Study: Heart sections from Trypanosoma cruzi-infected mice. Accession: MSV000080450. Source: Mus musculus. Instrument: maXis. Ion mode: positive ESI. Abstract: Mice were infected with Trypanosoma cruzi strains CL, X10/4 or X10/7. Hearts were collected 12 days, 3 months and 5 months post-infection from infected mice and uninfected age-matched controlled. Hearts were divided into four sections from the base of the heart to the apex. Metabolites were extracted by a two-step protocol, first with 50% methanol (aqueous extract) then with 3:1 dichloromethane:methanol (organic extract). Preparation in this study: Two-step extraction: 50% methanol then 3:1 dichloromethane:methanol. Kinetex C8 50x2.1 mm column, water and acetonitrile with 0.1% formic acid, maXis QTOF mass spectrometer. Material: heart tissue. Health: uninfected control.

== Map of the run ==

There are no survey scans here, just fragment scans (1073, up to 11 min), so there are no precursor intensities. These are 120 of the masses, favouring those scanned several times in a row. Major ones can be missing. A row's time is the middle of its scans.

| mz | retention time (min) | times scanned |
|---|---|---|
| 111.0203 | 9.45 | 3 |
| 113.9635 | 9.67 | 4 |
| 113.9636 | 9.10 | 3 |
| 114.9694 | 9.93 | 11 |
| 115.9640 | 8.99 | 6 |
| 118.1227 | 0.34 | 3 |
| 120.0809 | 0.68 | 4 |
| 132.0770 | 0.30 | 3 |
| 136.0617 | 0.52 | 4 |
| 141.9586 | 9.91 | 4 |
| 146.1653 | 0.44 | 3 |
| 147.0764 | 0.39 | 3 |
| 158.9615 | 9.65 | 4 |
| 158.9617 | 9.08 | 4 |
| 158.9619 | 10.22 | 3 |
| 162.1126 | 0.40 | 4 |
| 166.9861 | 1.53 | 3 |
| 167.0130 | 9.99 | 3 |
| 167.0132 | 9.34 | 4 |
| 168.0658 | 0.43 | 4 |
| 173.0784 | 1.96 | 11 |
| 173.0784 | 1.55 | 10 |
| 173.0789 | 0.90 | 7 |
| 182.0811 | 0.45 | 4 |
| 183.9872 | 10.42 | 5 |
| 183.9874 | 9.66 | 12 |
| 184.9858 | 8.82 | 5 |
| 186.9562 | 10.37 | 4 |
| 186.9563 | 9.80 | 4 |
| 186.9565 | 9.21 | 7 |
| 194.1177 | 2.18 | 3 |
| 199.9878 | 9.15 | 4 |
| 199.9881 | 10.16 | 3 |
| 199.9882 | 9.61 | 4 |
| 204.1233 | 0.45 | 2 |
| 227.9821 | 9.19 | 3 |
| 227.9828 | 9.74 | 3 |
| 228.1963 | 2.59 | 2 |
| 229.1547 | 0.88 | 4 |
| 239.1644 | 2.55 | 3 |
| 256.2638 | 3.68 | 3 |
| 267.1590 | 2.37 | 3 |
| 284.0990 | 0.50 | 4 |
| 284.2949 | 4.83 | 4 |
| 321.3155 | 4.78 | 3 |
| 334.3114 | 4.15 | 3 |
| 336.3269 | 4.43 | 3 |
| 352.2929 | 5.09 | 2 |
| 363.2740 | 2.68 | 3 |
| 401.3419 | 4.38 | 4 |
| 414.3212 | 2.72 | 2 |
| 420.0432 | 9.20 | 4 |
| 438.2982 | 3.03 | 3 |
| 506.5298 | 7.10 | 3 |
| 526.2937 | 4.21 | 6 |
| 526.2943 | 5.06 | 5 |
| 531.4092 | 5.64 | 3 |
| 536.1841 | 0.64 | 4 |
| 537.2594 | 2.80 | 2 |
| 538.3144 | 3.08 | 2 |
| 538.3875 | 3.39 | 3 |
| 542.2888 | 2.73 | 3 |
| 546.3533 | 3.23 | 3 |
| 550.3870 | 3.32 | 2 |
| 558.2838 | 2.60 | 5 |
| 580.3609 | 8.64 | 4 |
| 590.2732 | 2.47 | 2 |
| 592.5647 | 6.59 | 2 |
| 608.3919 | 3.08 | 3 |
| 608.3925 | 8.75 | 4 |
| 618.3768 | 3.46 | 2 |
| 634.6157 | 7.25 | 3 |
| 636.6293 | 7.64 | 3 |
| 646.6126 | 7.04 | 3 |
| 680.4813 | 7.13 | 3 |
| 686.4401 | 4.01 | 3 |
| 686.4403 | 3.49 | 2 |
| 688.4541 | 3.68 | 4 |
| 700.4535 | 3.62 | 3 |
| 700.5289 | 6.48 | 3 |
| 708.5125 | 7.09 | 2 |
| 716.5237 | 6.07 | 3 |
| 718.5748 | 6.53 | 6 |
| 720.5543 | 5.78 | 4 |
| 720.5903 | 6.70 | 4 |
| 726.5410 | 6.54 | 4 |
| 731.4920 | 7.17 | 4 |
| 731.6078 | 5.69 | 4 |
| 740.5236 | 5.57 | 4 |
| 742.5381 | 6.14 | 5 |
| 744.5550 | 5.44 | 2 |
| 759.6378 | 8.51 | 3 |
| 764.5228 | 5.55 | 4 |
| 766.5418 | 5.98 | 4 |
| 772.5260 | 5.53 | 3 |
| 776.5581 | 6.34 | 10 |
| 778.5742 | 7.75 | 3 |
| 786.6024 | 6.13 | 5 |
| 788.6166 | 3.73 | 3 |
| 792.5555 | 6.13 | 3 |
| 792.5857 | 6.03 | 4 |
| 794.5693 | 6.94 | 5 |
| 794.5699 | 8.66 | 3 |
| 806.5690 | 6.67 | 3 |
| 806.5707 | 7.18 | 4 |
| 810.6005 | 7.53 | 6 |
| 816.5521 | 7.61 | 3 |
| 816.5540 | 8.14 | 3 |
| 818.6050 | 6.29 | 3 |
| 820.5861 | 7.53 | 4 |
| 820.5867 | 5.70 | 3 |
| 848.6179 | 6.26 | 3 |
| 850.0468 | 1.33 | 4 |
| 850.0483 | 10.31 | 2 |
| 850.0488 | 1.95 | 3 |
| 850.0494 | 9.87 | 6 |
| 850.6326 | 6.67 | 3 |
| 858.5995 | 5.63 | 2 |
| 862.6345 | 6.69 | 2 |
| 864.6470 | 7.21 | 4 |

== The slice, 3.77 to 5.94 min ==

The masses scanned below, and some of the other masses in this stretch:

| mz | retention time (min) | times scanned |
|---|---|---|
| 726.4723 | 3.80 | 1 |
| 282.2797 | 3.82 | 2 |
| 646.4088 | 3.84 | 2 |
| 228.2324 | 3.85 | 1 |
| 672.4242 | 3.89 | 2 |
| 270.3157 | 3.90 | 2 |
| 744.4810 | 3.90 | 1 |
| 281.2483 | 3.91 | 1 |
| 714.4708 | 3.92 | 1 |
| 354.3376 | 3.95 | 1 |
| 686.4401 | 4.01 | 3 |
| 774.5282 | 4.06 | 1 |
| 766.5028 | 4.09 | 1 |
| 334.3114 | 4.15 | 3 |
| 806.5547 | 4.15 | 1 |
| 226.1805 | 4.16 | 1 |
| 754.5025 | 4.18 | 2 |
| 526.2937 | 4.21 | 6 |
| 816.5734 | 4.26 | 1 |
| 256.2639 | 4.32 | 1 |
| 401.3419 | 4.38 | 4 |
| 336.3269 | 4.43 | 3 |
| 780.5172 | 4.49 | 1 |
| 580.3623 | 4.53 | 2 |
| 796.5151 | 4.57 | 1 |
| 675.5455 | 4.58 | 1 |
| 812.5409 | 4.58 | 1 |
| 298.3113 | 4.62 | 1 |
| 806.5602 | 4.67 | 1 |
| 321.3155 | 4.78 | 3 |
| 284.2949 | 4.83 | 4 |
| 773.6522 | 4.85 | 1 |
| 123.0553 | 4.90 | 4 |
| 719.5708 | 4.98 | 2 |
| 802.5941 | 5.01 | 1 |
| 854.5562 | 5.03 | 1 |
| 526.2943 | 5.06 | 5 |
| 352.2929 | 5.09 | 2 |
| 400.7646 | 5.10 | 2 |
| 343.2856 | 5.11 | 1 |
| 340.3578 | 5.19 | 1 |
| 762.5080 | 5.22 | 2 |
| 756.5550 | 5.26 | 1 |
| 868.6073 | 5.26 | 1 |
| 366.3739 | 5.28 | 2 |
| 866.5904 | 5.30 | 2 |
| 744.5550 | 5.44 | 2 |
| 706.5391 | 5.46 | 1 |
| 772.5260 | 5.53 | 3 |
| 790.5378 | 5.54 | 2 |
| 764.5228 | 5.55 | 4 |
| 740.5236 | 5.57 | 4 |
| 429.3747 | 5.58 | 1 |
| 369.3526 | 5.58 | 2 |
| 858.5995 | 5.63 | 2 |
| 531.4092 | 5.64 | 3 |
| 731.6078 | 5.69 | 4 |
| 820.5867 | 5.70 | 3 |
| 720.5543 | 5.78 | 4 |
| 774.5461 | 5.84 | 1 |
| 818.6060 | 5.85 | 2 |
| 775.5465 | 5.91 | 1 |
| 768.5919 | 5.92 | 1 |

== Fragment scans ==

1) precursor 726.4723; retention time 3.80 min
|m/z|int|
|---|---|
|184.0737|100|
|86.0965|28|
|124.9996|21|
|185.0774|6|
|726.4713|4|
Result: Best ion formula, uncertain: C39H69NO9P+. This ion alone may not settle the call.
Annotated peaks: 726.4713 = C39H69NO9P+ precursor | 86.0965 = C5H12N+

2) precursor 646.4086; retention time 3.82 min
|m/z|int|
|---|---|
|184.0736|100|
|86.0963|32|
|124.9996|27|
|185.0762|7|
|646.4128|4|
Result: Best ion formula, uncertain: C33H61NO9P+.
Annotated peaks: 646.4128 = C33H61NO9P+ precursor | 86.0963 = C5H12N+

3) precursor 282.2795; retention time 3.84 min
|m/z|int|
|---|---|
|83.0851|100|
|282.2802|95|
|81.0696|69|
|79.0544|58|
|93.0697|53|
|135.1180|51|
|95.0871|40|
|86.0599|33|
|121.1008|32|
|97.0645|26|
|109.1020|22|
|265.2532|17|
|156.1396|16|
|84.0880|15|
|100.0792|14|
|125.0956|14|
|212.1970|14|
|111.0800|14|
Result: Ion formula C18H36NO+; adduct and structure open.
Annotated peaks: 282.2802 = C18H36NO+ precursor | 265.2532 = C18H33O+ (loss of NH3) | 125.0956 = C8H13O+ | 121.1008 = C9H13+ | 111.0800 = C7H11O+ | 109.1020 = C8H13+ | 97.0645 = C6H9O+ | 93.0697 = C7H9+ | 86.0599 = C4H8NO+ | 83.0851 = C6H11+ | 81.0696 = C6H9+ | 79.0544 = C6H7+

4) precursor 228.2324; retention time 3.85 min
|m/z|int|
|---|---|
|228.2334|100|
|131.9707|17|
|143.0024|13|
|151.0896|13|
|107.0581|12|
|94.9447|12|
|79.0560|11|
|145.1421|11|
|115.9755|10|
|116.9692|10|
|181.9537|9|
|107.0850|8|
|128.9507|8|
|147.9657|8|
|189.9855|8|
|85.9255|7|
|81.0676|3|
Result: Best ion formula, uncertain: C14H30NO+. This scan alone may not settle the call.

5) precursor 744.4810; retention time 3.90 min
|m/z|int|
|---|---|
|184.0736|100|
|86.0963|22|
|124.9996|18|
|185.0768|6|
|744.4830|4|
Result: Likely the lipid PS 33:3 (C39H70NO10P, [M+H]+).
Annotated peaks: 744.4830 = C39H71NO10P+ precursor | 86.0963 = C5H12N+

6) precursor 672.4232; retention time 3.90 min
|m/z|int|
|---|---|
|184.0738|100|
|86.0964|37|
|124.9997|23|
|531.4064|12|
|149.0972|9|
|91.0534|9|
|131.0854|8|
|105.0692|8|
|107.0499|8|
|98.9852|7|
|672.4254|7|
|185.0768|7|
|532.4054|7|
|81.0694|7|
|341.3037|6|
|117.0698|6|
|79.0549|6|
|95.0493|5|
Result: Best ion formula, uncertain: C35H63NO9P+. Likely class: Glycerophospholipids.
Annotated peaks: 672.4254 = C35H63NO9P+ precursor | 531.4064 = C33H55O5+ | 341.3037 = C21H41O3+ | 149.0972 = C10H13O+ | 131.0854 = C10H11+ | 117.0698 = C9H9+ | 107.0499 = C7H7O+ | 105.0692 = C8H9+ | 98.9852 = H4O4P+ | 95.0493 = C6H7O+ | 91.0534 = C7H7+ | 86.0964 = C5H12N+ | 81.0694 = C6H9+ | 79.0549 = C6H7+

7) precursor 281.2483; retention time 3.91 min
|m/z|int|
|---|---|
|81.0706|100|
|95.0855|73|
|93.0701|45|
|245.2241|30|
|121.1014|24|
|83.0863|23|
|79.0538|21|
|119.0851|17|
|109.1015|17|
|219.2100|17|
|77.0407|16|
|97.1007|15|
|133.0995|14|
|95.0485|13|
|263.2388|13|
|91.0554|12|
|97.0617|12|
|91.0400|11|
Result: Tentatively the lipid FA 18:2 (C18H32O2, [M+H]+).
Annotated peaks: 263.2388 = C18H31O+ (loss of H2O) | 245.2241 = C18H29+ (loss of 2 H2O) | 219.2100 = C16H27+ (loss of C2H6O2) | 121.1014 = C9H13+ | 119.0851 = C9H11+ | 109.1015 = C8H13+ | 97.1007 = C7H13+ | 95.0855 = C7H11+ | 95.0485 = C6H7O+ | 93.0701 = C7H9+ | 91.0554 = C7H7+ | 83.0863 = C6H11+ | 81.0706 = C6H9+ | 79.0538 = C6H7+

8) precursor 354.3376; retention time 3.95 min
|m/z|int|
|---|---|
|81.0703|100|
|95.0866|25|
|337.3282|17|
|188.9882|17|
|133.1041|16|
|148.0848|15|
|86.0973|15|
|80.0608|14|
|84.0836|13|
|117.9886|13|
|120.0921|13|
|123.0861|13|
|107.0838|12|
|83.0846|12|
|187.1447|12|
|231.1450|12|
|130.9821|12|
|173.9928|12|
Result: Best ion formula, uncertain: C22H44NO2+.

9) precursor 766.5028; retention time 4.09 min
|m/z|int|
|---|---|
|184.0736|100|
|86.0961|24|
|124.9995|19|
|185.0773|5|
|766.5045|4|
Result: Tentatively the lipid PC 34:6;O (C42H72NO9P, [M+H]+).
Annotated peaks: 766.5045 = C42H73NO9P+ precursor | 86.0961 = C5H12N+

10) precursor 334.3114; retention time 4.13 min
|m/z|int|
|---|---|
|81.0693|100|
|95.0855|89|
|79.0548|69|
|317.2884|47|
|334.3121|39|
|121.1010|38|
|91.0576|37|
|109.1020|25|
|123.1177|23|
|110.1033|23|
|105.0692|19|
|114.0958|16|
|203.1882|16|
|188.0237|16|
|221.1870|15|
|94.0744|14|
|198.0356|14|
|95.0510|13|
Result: Best ion formula, uncertain: C22H40NO+.
Annotated peaks: 334.3121 = C22H40NO+ precursor | 123.1177 = C9H15+ | 121.1010 = C9H13+ | 109.1020 = C8H13+ | 105.0692 = C8H9+ | 95.0855 = C7H11+ | 81.0693 = C6H9+ | 79.0548 = C6H7+

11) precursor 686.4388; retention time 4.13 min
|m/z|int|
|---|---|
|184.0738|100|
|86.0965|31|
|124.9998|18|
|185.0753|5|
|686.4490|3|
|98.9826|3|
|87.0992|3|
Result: Best ion formula, uncertain: C36H65NO9P+. Likely class: Glycerophospholipids.
Annotated peaks: 86.0965 = C5H12N+

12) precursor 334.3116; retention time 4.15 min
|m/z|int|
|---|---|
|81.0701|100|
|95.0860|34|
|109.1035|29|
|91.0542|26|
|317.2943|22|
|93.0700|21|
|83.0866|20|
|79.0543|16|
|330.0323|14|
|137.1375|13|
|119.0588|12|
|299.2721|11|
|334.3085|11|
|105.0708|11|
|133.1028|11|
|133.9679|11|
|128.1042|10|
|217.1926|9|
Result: Ion formula C22H40NO+; adduct and structure open.
Annotated peaks: 334.3085 = C22H40NO+ precursor | 299.2721 = C22H35+ (loss of H2O + NH3) | 105.0708 = C8H9+ | 95.0860 = C7H11+ | 93.0700 = C7H9+ | 91.0542 = C7H7+ | 83.0866 = C6H11+ | 81.0701 = C6H9+ | 79.0543 = C6H7+

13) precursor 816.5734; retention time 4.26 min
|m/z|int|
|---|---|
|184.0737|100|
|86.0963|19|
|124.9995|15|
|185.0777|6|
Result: Best ion formula, uncertain: C44H83NO10P+. Likely class: Glycerophospholipids.
Annotated peaks: 86.0963 = C5H12N+

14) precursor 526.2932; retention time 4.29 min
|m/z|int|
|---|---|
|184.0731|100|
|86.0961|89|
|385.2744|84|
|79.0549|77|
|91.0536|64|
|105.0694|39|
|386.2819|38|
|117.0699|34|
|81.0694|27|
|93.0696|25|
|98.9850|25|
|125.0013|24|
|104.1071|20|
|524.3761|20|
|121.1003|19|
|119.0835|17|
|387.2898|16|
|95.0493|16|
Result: Best ion formula, uncertain: C27H45NO7P+.
Annotated peaks: 387.2898 = C25H39O3+ | 386.2819 = C21H41NO3P+ | 385.2744 = C25H37O3+ | 121.1003 = C9H13+ | 117.0699 = C9H9+ | 105.0694 = C8H9+ | 104.1071 = C5H14NO+ | 98.9850 = H4O4P+ | 95.0493 = C6H7O+ | 93.0696 = C7H9+ | 91.0536 = C7H7+ | 86.0961 = C5H12N+ | 81.0694 = C6H9+ | 79.0549 = C6H7+

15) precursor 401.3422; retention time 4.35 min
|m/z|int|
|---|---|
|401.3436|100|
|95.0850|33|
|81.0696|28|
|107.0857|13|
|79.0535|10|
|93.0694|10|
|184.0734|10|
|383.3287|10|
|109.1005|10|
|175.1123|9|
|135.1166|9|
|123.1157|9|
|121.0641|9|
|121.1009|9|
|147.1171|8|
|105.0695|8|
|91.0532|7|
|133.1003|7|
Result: [M+H]+ of C27H44O2. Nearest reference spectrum 7-Oxocholesterol, CC(C)CCCC(C)C1CCC2C3C(=O)C=C4CC(O)CCC4(C)C3CCC12C; the fit is partial, so an isomer is as likely. Alternative with the same formula: Calcidiol (C=C1CCC(O)CC1=CC=C1CCCC2(C)C1CCC2C(C)CCCC(C)(C)O). (Lipids and lipid-like molecules > Steroids and steroid derivatives).
Annotated peaks: 401.3436 = C27H45O2+ precursor | 383.3287 = C27H43O+ (loss of H2O) | 175.1123 = C12H15O+ | 147.1171 = C11H15+ | 135.1166 = C10H15+ | 133.1003 = C10H13+ | 123.1157 = C9H15+ | 121.1009 = C9H13+ | 109.1005 = C8H13+ | 107.0857 = C8H11+ | 105.0695 = C8H9+ | 95.0850 = C7H11+ | 93.0694 = C7H9+ | 81.0696 = C6H9+

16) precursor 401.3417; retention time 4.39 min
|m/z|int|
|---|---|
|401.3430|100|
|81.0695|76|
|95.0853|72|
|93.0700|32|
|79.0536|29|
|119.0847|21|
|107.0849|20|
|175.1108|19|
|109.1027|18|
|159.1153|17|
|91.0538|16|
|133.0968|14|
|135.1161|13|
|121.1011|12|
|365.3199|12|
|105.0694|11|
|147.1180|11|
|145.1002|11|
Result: C27H45O2+; most likely C27H44O2 as [M+H]+. No structure assigned. Likely class: Steroids and steroid derivatives.
Structure candidates for C27H44O2 [M+H]+, most likely first: 7-Oxocholesterol, CC(C)CCCC(C)C1CCC2C3C(=O)C=C4CC(O)CCC4(C)C3CCC12C (0.33) | alfacalcidol, C=C1C(=CC=C2CCCC3(C)C2CCC3C(C)CCCC(C)C)CC(O)CC1O (0.12) | 5.alpha.Cholest-7-ene-3.beta.ol-6-one, CC(C)CCCC(C)C1CCC2C3=CC(=O)C4CC(O)CCC4(C)C3CCC21C (0.10) | CC(C)CCCC(C)C1CCC2C3CCC4C(O)C(=O)C=CC4(C)C3CCC12C (0.09) | CC(C)CCCC(C)C1CCC2C3CCC4CC(=O)C(=O)CC4(C)C3CCC12C (0.04) | not listed (0.32)
Annotated peaks: 401.3430 = C27H45O2+ precursor | 365.3199 = C27H41+ (loss of 2 H2O) | 175.1108 = C12H15O+ | 145.1002 = C11H13+ | 135.1161 = C10H15+ | 121.1011 = C9H13+ | 119.0847 = C9H11+ | 107.0849 = C8H11+ | 105.0694 = C8H9+ | 95.0853 = C7H11+ | 93.0700 = C7H9+ | 91.0538 = C7H7+ | 81.0695 = C6H9+ | 79.0536 = C6H7+

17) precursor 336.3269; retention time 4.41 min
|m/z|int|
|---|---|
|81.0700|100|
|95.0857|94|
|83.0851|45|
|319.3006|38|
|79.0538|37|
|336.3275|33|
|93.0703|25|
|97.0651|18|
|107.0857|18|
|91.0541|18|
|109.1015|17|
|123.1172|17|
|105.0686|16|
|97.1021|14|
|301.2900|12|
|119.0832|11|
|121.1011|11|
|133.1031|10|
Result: Best ion formula, uncertain: C22H42NO+.
Annotated peaks: 336.3275 = C22H42NO+ precursor | 319.3006 = C22H39O+ (loss of NH3) | 301.2900 = C22H37+ (loss of H2O + NH3) | 123.1172 = C9H15+ | 121.1011 = C9H13+ | 109.1015 = C8H13+ | 107.0857 = C8H11+ | 105.0686 = C8H9+ | 97.1021 = C7H13+ | 97.0651 = C6H9O+ | 95.0857 = C7H11+ | 93.0703 = C7H9+ | 91.0541 = C7H7+ | 83.0851 = C6H11+ | 81.0700 = C6H9+ | 79.0538 = C6H7+

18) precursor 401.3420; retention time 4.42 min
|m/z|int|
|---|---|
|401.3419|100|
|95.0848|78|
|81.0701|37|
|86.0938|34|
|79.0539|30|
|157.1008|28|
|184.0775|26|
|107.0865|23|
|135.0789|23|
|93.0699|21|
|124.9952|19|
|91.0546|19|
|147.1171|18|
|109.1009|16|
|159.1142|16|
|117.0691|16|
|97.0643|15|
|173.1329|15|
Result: Ion formula C27H45O2+; adduct and structure open. Likely class: Steroids and steroid derivatives.
Structure candidates for C27H44O2 [M+H]+, most likely first: alfacalcidol, C=C1C(=CC=C2CCCC3(C)C2CCC3C(C)CCCC(C)C)CC(O)CC1O (0.25) | 7-Oxocholesterol, CC(C)CCCC(C)C1CCC2C3C(=O)C=C4CC(O)CCC4(C)C3CCC12C (0.07) | 27alpha-Hydroxy-8-dehydrocholesterol, CC(CO)CCCC(C)C1CCC2C3=C(CCC21C)C1(C)CCC(O)CC1=CC3 (0.05) | not listed (0.63)
Annotated peaks: 401.3419 = C27H45O2+ precursor | 173.1329 = C13H17+ | 157.1008 = C12H13+ | 147.1171 = C11H15+ | 135.0789 = C9H11O+ | 117.0691 = C9H9+ | 109.1009 = C8H13+ | 107.0865 = C8H11+ | 97.0643 = C6H9O+ | 95.0848 = C7H11+ | 93.0699 = C7H9+ | 91.0546 = C7H7+ | 81.0701 = C6H9+ | 79.0539 = C6H7+

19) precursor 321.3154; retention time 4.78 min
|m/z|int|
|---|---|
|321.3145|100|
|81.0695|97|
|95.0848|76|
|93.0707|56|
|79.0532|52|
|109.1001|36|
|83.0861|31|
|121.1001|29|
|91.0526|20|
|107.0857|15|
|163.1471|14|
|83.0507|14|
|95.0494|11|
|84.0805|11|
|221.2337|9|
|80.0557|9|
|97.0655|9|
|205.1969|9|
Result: Level 4: C22H41O+.
Annotated peaks: 321.3145 = C22H41O+ precursor | 163.1471 = C12H19+ | 121.1001 = C9H13+ | 109.1001 = C8H13+ | 107.0857 = C8H11+ | 97.0655 = C6H9O+ | 95.0848 = C7H11+ | 95.0494 = C6H7O+ | 93.0707 = C7H9+ | 83.0861 = C6H11+ | 81.0695 = C6H9+ | 79.0532 = C6H7+

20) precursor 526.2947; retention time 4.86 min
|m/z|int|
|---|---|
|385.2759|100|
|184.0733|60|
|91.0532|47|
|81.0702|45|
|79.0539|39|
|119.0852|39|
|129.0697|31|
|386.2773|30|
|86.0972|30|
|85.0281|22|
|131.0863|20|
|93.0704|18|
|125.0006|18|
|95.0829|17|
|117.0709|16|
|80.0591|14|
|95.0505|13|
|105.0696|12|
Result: Ion formula C27H45NO7P+; adduct and structure open. Likely class: Glycerophospholipids.
Annotated peaks: 385.2759 = C25H37O3+ | 131.0863 = C10H11+ | 129.0697 = C10H9+ | 119.0852 = C9H11+ | 117.0709 = C9H9+ | 105.0696 = C8H9+ | 93.0704 = C7H9+ | 91.0532 = C7H7+ | 86.0972 = C5H12N+ | 85.0281 = C4H5O2+ | 81.0702 = C6H9+ | 79.0539 = C6H7+

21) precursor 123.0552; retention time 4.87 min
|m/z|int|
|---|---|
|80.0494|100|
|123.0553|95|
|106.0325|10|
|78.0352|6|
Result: C6H7N2O+; most likely C6H6N2O as [M+H]+. No structure assigned.
Structure candidates for C6H6N2O [M+H]+, most likely first: Nicotinamide, NC(=O)c1cccnc1 (0.48) | Isonicotinamide, NC(=O)c1ccncc1 (0.07) | not listed (0.45)
Annotated peaks: 123.0553 = C6H7N2O+ precursor | 80.0494 = C5H6N+ (loss of HNCO)

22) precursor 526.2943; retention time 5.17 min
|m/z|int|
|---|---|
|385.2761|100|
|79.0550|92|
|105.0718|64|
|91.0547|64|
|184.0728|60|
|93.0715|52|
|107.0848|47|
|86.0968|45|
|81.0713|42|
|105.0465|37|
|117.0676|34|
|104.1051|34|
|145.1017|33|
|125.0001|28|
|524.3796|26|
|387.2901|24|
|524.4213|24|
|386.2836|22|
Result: Ion formula C27H45NO7P+; adduct and structure open. Likely class: Glycerophospholipids.
Annotated peaks: 387.2901 = C25H39O3+ | 386.2836 = C21H41NO3P+ | 385.2761 = C25H37O3+ | 145.1017 = C11H13+ | 107.0848 = C8H11+ | 91.0547 = C7H7+ | 86.0968 = C5H12N+ | 79.0550 = C6H7+

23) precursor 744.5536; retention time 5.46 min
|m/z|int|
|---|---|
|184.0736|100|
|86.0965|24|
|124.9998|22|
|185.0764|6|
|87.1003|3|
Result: Ion formula C41H79NO8P+; adduct and structure open. Likely class: Glycerophospholipids.
Annotated peaks: 86.0965 = C5H12N+

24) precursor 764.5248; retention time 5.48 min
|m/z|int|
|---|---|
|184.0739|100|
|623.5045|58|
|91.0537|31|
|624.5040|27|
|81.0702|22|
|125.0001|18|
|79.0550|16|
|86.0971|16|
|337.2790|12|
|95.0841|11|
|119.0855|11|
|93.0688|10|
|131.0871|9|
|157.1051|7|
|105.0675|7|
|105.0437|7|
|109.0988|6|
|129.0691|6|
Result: Ion formula C43H75NO8P+; adduct and structure open. Likely class: Glycerophospholipids.
Annotated peaks: 623.5045 = C41H67O4+ | 129.0691 = C10H9+ | 119.0855 = C9H11+ | 95.0841 = C7H11+ | 93.0688 = C7H9+ | 91.0537 = C7H7+ | 86.0971 = C5H12N+ | 81.0702 = C6H9+ | 79.0550 = C6H7+

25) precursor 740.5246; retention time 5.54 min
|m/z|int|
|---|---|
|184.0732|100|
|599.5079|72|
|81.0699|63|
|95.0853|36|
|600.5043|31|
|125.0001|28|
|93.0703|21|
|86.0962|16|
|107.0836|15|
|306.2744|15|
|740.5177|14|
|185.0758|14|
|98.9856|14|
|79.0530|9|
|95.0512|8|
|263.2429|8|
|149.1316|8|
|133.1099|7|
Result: Ion formula C41H75NO8P+; adduct and structure open. Likely class: Glycerophospholipids.
Annotated peaks: 740.5177 = C41H75NO8P+ precursor | 149.1316 = C11H17+ | 95.0853 = C7H11+ | 93.0703 = C7H9+ | 86.0962 = C5H12N+ | 81.0699 = C6H9+ | 79.0530 = C6H7+

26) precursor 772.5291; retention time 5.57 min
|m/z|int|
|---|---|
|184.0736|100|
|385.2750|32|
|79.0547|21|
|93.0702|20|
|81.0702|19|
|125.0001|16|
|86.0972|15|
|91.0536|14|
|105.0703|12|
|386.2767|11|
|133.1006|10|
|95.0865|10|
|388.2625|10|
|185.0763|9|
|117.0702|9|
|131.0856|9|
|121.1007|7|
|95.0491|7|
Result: Ion formula C45H75NO7P+; adduct and structure open. Likely class: Glycerophospholipids.
Annotated peaks: 385.2750 = C25H37O3+ | 133.1006 = C10H13+ | 131.0856 = C10H11+ | 121.1007 = C9H13+ | 117.0702 = C9H9+ | 105.0703 = C8H9+ | 95.0865 = C7H11+ | 95.0491 = C6H7O+ | 93.0702 = C7H9+ | 91.0536 = C7H7+ | 86.0972 = C5H12N+ | 81.0702 = C6H9+ | 79.0547 = C6H7+

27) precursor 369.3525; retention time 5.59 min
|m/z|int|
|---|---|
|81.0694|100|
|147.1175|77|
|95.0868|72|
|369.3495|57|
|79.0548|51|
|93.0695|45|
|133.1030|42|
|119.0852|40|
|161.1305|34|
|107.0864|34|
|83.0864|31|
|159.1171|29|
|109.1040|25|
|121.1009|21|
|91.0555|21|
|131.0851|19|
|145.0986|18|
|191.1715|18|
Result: Ion formula C27H45+; adduct and structure open. Likely class: Steroids and steroid derivatives.
Annotated peaks: 369.3495 = C27H45+ precursor | 159.1171 = C12H15+ | 147.1175 = C11H15+ | 131.0851 = C10H11+ | 121.1009 = C9H13+ | 119.0852 = C9H11+ | 107.0864 = C8H11+ | 93.0695 = C7H9+ | 83.0864 = C6H11+ | 81.0694 = C6H9+ | 79.0548 = C6H7+

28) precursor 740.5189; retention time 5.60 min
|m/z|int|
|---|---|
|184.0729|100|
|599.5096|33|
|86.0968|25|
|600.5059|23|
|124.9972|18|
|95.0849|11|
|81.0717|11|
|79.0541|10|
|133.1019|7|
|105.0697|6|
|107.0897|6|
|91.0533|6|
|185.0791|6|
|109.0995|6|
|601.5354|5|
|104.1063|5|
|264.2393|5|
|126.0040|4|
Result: Ion formula C41H75NO8P+; adduct and structure open. Likely class: Glycerophospholipids.
Annotated peaks: 600.5059 = C35H71NO4P+ | 133.1019 = C10H13+ | 105.0697 = C8H9+ | 104.1063 = C5H14NO+ | 95.0849 = C7H11+ | 91.0533 = C7H7+ | 86.0968 = C5H12N+ | 79.0541 = C6H7+

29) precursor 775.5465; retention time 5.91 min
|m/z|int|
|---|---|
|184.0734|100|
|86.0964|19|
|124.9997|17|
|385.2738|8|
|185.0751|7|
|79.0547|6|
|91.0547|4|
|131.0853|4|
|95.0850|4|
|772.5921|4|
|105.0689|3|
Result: C45H77NO7P+; most likely C45H76NO7P as [M+H]+. No structure assigned. Likely class: Glycerophospholipids. The selected precursor is its M+1 isotope peak.

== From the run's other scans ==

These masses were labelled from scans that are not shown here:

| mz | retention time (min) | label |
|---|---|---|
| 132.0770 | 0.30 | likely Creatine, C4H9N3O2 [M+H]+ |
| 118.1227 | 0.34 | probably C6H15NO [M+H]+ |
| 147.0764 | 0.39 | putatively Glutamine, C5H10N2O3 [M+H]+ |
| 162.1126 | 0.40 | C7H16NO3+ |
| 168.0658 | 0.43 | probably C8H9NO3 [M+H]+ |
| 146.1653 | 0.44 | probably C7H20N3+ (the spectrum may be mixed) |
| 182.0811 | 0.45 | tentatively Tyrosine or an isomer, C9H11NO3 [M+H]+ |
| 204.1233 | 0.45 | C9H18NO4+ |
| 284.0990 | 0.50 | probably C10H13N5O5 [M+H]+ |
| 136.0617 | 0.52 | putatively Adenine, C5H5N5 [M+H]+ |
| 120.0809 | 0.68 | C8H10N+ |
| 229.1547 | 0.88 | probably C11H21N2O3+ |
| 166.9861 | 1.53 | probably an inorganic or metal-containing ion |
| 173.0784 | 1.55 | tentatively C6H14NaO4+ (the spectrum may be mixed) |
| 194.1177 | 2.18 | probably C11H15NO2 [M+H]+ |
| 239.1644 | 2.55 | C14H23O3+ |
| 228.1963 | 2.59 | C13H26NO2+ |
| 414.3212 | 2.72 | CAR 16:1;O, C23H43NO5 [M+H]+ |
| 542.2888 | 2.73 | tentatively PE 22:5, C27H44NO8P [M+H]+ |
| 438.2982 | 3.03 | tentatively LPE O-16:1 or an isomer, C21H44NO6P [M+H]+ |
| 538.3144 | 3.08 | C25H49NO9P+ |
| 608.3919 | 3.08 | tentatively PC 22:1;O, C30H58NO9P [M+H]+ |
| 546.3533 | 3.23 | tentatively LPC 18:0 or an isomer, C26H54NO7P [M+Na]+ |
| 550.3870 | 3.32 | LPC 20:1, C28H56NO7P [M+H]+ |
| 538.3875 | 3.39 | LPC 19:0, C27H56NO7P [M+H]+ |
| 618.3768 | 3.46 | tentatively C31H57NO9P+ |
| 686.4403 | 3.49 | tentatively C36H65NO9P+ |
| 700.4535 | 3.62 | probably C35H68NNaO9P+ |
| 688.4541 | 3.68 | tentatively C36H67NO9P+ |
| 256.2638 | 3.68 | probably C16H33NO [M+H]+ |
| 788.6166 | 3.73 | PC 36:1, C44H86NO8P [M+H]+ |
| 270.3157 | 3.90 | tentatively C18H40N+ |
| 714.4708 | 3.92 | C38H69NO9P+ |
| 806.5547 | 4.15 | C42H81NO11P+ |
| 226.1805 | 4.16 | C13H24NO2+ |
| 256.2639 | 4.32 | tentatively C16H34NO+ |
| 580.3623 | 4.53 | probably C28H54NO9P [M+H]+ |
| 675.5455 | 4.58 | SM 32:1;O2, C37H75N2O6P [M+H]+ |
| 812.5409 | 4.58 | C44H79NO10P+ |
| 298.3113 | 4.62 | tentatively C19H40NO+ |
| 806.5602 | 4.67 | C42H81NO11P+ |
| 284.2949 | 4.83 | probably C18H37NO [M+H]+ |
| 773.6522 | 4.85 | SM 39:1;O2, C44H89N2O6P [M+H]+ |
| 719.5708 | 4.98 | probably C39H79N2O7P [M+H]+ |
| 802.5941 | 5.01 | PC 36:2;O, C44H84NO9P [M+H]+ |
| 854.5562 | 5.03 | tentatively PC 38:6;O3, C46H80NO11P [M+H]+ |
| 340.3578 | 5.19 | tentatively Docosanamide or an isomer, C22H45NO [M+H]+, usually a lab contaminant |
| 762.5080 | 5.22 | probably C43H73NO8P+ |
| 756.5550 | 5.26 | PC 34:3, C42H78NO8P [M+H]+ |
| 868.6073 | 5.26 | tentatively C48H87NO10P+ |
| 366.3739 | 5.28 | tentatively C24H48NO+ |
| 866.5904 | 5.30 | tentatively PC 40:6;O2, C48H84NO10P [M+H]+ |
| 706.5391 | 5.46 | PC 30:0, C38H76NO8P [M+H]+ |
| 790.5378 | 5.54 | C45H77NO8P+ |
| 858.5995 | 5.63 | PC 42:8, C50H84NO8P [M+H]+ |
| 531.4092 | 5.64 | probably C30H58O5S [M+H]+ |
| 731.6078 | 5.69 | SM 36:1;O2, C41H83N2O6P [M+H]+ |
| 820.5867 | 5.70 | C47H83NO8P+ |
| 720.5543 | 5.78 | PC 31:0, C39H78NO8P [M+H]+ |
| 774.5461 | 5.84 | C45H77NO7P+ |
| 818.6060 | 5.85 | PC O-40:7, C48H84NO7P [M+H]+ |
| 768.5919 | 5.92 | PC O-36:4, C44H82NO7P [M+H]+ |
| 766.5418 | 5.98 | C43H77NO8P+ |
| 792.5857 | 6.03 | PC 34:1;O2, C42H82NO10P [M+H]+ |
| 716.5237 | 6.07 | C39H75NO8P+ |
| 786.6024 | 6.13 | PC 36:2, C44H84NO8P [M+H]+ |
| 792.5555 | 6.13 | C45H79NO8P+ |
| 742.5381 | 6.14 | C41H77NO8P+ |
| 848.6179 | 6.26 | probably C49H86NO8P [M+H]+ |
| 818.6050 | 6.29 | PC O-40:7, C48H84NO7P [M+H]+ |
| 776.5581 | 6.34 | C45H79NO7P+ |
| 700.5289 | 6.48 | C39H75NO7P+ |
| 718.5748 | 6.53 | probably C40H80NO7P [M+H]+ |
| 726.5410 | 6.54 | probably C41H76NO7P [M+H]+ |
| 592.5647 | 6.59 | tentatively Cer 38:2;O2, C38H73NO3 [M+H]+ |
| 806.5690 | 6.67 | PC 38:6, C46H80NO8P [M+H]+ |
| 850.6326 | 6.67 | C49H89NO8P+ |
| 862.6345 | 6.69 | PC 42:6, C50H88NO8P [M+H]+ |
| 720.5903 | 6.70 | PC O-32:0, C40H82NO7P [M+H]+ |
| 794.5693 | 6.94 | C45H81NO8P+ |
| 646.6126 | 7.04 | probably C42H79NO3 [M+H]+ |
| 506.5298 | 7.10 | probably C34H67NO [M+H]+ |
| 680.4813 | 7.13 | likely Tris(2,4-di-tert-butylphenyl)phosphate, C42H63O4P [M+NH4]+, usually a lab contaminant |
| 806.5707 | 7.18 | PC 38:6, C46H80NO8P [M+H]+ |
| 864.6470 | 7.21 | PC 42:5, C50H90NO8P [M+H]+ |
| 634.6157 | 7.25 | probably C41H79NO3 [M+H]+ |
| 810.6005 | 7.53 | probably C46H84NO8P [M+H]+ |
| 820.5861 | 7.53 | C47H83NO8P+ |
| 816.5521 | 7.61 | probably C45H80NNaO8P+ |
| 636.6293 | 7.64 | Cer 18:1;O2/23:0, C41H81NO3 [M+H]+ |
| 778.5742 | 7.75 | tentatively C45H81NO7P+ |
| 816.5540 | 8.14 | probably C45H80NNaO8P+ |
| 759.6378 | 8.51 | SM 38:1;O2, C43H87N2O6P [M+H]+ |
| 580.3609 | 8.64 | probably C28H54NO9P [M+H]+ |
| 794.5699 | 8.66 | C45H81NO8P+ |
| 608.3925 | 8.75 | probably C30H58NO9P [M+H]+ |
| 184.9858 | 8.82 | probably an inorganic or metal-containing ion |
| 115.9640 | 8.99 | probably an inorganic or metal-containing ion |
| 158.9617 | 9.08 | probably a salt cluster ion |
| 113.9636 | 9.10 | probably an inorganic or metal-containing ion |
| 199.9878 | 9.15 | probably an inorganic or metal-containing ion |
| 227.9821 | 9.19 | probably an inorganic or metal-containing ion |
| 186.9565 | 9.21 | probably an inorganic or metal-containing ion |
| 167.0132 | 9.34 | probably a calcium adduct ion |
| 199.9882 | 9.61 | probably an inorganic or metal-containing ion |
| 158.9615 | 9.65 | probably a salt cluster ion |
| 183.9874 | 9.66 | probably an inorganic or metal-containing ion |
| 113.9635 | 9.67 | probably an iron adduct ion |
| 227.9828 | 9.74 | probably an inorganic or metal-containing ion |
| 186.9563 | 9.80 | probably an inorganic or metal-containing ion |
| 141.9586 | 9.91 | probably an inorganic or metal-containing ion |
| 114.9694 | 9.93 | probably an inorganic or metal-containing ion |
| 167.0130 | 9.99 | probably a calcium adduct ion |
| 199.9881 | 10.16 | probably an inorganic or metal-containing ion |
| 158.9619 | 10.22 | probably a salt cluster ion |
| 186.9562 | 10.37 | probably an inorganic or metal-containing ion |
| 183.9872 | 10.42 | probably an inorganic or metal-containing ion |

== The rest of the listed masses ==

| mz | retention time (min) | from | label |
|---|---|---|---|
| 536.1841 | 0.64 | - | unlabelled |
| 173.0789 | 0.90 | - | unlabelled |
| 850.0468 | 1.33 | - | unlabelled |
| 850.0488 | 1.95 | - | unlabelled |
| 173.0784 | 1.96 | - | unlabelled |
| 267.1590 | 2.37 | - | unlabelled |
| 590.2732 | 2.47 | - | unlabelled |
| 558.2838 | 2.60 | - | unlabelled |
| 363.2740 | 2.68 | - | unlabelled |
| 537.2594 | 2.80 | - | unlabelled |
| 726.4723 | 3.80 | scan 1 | tentatively C39H69NO9P+ |
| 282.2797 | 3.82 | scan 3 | C18H36NO+ |
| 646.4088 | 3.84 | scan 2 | tentatively C33H61NO9P+ |
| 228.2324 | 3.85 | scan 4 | tentatively C14H30NO+ |
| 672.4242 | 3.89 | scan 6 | tentatively C35H63NO9P+ |
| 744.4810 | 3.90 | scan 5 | likely PS 33:3, C39H70NO10P [M+H]+ |
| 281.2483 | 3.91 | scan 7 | tentatively FA 18:2, C18H32O2 [M+H]+ |
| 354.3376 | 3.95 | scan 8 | tentatively C22H44NO2+ |
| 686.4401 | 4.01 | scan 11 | tentatively C36H65NO9P+ |
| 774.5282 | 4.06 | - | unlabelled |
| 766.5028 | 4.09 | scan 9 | tentatively PC 34:6;O, C42H72NO9P [M+H]+ |
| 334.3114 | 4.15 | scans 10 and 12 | tentatively C22H40NO+ |
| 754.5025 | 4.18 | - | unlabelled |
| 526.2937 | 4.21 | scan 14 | tentatively C27H45NO7P+ |
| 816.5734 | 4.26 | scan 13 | tentatively C44H83NO10P+ |
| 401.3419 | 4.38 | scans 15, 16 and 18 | tentatively 7-Oxocholesterol or an isomer, C27H44O2 [M+H]+ |
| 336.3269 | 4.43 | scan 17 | tentatively C22H42NO+ |
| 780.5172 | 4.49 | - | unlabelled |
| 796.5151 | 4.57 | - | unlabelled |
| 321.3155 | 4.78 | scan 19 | C22H41O+ |
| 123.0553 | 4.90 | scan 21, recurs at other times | probably C6H6N2O [M+H]+ (perhaps background, or a peak's tail) |
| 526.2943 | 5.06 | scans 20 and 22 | C27H45NO7P+ |
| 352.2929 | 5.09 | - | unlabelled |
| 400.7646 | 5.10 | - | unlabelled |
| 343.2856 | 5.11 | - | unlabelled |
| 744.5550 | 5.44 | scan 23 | C41H79NO8P+ |
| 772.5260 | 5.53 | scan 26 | C45H75NO7P+ |
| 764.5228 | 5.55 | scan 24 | C43H75NO8P+ |
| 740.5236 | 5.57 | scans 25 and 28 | C41H75NO8P+ |
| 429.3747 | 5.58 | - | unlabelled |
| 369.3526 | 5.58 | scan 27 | C27H45+ |
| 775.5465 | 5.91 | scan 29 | perhaps an isotope peak of C45H77NO7P+ |
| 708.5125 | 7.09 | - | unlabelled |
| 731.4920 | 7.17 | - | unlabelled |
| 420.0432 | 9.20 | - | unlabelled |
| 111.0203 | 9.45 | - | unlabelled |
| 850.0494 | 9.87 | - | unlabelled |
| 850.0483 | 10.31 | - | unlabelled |